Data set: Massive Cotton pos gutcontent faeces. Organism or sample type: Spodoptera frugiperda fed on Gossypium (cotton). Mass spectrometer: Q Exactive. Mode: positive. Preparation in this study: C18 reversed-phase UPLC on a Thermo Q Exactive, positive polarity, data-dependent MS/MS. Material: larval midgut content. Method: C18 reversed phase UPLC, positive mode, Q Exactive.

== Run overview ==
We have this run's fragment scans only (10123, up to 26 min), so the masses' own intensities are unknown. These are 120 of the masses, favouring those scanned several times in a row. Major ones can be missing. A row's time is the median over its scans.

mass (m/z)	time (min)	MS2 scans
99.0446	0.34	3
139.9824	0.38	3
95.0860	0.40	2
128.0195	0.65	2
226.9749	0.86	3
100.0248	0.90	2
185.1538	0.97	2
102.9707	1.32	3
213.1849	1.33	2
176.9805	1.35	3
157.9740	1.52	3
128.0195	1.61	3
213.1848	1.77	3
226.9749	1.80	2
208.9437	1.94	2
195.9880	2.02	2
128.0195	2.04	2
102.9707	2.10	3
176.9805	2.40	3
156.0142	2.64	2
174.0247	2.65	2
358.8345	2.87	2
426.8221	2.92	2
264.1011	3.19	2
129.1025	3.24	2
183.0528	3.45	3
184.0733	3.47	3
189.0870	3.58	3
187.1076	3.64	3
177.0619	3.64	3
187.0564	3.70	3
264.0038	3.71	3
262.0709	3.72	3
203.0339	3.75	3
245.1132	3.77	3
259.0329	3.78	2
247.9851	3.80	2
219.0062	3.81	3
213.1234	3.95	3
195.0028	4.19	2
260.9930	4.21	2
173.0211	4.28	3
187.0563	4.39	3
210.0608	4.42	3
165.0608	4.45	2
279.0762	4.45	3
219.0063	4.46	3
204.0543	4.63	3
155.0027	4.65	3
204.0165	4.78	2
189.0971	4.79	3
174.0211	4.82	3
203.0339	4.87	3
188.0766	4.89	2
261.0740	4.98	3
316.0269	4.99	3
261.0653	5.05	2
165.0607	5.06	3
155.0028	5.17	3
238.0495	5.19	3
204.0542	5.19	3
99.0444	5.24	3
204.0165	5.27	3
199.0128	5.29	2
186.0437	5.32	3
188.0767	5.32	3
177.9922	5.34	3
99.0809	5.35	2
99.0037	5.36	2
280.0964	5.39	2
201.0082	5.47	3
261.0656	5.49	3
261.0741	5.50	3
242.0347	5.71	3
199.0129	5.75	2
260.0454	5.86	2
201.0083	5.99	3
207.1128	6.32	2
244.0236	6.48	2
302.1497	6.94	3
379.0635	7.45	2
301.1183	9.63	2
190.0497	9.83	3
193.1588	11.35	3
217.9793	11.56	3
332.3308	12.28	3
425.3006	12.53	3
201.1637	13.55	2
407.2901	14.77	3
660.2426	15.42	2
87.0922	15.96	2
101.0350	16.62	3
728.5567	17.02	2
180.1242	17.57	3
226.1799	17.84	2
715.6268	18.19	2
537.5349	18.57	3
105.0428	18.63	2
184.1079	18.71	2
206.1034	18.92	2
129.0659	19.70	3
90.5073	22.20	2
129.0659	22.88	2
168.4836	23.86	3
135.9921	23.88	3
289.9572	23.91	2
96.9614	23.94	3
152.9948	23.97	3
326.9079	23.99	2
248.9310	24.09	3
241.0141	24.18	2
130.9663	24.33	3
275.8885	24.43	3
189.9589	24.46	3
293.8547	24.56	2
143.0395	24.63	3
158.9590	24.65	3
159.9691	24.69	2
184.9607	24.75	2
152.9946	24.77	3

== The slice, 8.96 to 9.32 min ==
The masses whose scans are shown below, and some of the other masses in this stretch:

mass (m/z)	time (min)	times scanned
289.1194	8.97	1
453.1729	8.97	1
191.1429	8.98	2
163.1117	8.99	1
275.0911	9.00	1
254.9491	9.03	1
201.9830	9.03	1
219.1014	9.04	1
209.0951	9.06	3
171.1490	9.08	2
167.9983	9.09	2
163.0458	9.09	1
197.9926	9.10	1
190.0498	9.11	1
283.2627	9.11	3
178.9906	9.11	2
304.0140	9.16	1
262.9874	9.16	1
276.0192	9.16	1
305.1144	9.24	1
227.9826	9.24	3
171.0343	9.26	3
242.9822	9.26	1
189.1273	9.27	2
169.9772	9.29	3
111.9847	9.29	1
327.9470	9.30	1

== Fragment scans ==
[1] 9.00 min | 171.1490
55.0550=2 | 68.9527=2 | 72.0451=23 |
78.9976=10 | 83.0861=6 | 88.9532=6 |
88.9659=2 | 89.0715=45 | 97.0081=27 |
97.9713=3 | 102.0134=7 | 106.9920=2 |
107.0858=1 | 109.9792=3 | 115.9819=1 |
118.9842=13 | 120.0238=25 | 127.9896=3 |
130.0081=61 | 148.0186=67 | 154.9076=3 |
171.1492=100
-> Ion formula C9H19N2O+; adduct and structure open. Much of the strong signal is not assigned to this ion.

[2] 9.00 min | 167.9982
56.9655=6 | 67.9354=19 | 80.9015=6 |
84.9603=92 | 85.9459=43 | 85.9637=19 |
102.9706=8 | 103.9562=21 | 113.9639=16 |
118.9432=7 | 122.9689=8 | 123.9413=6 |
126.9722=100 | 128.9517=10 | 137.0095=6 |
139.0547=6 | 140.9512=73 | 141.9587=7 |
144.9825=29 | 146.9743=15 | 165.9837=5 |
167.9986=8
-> Likely inorganic or metal-containing ion. Estimated probability 0.80.

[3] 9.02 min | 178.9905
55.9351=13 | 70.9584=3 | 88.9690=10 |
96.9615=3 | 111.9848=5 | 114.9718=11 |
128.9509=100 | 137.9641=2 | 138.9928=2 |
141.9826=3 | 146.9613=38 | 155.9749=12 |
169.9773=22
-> Likely inorganic or metal-containing ion. Estimated probability 0.80.

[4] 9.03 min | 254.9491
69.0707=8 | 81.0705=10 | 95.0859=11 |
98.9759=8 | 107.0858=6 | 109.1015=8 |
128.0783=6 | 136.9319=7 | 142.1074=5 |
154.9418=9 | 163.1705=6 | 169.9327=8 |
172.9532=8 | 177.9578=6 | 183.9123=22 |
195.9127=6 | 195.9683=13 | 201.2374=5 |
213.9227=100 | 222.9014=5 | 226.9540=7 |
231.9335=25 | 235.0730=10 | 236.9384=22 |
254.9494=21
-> Likely inorganic or metal-containing ion. Estimated probability 0.80.

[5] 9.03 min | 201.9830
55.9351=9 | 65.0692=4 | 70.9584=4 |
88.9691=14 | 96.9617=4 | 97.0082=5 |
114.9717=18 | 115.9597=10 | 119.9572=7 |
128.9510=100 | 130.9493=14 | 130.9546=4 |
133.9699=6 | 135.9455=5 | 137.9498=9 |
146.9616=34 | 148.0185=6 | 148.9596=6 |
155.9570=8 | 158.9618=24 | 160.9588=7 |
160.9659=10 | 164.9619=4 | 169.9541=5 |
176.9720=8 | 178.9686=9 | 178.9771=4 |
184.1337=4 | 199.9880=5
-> Likely inorganic or metal-containing ion. Estimated probability 0.80.

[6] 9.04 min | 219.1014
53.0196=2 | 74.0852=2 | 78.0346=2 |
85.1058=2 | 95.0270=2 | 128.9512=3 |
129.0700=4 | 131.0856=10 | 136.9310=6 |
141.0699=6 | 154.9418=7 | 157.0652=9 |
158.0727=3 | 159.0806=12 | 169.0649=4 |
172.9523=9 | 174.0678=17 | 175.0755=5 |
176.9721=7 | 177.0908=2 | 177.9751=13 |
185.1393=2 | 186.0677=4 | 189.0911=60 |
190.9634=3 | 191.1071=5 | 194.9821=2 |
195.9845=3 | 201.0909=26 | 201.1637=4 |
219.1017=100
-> Ion formula C13H15O3+; adduct and structure open. Estimated probability 1.00.
Fragment ions: 219.1017 C13H15O3+ precursor; 201.0909 C13H13O2+ (loss of H2O); 191.1071 C12H15O2+ (loss of CO); 189.0911 C12H13O2+ (loss of CH2O); 175.0755 C11H11O2+ (loss of C2H4O); 174.0678 C11H10O2+•; 169.0649 C12H9O+; 159.0806 C11H11O+ (loss of C2H4O2); 157.0652 C11H9O+ (loss of C2H6O2); 141.0699 C11H9+ (loss of C2H6O3); 131.0856 C10H11+ (loss of C3H4O3); 129.0700 C10H9+ (loss of C3H6O3)

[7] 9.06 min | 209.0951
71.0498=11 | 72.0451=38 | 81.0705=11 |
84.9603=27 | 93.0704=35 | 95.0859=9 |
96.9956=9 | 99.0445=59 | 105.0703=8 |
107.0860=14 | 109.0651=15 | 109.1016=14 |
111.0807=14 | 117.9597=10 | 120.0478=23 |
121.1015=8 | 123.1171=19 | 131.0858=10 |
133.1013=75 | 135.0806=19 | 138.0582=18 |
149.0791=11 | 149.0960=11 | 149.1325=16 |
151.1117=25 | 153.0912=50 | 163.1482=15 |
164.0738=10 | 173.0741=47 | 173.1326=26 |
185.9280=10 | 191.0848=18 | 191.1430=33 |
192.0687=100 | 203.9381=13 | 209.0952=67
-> Best ion formula, uncertain: C15H13O+. The call may need more than this one scan.

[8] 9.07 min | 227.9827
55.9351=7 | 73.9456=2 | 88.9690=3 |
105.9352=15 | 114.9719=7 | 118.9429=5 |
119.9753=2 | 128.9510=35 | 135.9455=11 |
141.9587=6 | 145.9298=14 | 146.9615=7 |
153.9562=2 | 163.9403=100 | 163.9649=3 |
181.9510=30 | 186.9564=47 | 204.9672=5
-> Likely inorganic or metal-containing ion. Estimated probability 0.80.

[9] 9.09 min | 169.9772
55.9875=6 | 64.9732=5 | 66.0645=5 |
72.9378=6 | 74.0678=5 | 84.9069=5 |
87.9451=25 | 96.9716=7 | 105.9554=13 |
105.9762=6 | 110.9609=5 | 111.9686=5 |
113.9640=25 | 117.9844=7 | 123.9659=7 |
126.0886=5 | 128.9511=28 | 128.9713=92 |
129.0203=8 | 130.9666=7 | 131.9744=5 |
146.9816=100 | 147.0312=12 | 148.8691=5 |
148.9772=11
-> Likely inorganic or metal-containing ion. Estimated probability 0.80.

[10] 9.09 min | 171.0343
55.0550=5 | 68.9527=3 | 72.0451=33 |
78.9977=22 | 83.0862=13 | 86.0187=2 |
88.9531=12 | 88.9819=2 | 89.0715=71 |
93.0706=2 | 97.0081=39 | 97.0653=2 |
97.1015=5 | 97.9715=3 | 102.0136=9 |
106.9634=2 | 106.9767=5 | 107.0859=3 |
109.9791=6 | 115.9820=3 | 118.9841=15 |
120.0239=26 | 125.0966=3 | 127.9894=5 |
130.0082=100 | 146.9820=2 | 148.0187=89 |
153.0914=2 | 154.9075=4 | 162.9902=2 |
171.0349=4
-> No confident match or formula.

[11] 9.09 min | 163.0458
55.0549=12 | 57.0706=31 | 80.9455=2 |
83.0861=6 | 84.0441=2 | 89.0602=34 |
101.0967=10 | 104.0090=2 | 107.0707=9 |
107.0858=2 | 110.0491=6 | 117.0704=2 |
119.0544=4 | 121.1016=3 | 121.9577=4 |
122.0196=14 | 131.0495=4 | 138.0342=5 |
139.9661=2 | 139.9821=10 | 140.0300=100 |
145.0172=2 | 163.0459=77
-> Unknown.

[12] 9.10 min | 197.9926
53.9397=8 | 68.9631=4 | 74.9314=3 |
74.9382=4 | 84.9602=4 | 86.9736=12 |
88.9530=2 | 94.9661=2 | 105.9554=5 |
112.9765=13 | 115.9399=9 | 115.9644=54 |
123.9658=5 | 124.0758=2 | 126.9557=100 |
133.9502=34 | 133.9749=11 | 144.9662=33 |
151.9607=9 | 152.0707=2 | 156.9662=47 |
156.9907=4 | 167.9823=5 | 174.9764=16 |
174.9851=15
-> Likely inorganic or metal-containing ion. Estimated probability 0.80.

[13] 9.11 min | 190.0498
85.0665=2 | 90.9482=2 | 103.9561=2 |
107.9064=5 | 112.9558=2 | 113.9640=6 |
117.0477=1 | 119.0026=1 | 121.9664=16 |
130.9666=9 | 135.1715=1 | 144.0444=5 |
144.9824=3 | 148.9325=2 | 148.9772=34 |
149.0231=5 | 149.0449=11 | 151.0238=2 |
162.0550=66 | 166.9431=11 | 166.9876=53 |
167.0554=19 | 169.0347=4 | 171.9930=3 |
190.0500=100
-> Likely formula C10H7NO3 ([M+H]+, ion C10H8NO3+).

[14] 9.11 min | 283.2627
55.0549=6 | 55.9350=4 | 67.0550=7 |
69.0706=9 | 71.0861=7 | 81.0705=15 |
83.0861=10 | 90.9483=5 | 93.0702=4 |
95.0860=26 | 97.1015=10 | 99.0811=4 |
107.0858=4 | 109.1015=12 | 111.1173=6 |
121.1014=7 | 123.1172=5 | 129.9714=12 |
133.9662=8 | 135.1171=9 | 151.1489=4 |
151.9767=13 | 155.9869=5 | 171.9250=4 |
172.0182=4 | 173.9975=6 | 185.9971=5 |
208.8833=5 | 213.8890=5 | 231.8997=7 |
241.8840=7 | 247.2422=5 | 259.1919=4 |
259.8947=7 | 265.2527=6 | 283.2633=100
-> Ion formula C18H35O2+; adduct and structure open. Estimated probability 1.00.
Fragment ions: 283.2633 C18H35O2+ precursor; 265.2527 C18H33O+ (loss of H2O); 247.2422 C18H31+ (loss of 2 H2O); 151.1489 C11H19+ (loss of C7H16O2); 135.1171 C10H15+; 123.1172 C9H15+ (loss of C9H20O2); 121.1014 C9H13+; 111.1173 C8H15+ (loss of C10H20O2); 109.1015 C8H13+ (loss of C10H22O2); 107.0858 C8H11+; 99.0811 C6H11O+ (loss of C12H24O); 97.1015 C7H13+ (loss of C11H22O2); 95.0860 C7H11+ (loss of C11H24O2); 93.0702 C7H9+; 83.0861 C6H11+; 81.0705 C6H9+; 71.0861 C5H11+; 69.0706 C5H9+; 67.0550 C5H7+; 55.0549 C4H7+

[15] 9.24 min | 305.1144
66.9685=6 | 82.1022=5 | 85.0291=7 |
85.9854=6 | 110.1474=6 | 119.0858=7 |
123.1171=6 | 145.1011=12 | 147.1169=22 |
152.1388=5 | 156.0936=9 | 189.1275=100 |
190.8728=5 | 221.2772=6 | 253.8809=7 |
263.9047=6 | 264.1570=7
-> Candidate ion formulas, none certain: C13H22O6P+ 0.11; C18H18NaO3+ 0.08. Small ions: 147.1169 C11H15+, 145.1011 C11H13+, 123.1171 C9H15+, 119.0858 C9H11+, 85.0291 C4H5O2+.

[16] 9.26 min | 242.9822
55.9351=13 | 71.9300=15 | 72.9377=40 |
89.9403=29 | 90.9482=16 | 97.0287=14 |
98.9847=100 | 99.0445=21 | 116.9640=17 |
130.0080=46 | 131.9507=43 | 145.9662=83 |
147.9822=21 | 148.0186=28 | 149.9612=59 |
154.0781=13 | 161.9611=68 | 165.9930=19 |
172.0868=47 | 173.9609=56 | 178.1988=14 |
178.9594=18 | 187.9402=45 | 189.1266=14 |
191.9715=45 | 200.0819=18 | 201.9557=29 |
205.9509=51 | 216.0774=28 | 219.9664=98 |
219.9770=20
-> Likely inorganic or metal-containing ion. This scan alone may not settle the call. Estimated probability 0.78.

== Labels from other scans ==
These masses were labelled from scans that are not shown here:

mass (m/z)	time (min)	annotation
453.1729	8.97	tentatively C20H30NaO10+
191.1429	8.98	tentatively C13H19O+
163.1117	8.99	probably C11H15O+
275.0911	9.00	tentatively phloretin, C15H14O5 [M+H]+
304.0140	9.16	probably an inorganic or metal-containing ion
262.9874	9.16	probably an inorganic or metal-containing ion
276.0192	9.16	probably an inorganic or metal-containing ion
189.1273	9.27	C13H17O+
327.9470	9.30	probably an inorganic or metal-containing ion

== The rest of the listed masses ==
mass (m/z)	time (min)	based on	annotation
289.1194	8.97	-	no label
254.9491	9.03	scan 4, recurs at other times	probably an inorganic or metal-containing ion (perhaps background, or a peak's tail)
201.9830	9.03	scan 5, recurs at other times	probably an inorganic or metal-containing ion (perhaps background, or a peak's tail)
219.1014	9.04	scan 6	C13H15O3+
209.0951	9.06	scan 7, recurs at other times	tentatively C15H13O+ (perhaps background, or a peak's tail)
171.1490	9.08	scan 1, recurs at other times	probably C9H19N2O+ (the spectrum may be mixed) (perhaps background, or a peak's tail)
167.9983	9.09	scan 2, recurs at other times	probably an inorganic or metal-containing ion (perhaps background, or a peak's tail)
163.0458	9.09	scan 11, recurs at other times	no label (perhaps background, or a peak's tail)
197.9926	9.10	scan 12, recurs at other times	probably an inorganic or metal-containing ion (perhaps background, or a peak's tail)
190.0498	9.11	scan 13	probably C10H7NO3 [M+H]+
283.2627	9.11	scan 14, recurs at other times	C18H35O2+ (perhaps background, or a peak's tail)
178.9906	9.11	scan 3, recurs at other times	probably an inorganic or metal-containing ion (perhaps background, or a peak's tail)
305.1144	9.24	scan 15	no label
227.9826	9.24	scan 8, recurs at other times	probably an inorganic or metal-containing ion (perhaps background, or a peak's tail)
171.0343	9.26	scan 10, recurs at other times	no label (perhaps background, or a peak's tail)
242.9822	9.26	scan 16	probably an inorganic or metal-containing ion
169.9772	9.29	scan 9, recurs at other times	probably an inorganic or metal-containing ion (perhaps background, or a peak's tail)
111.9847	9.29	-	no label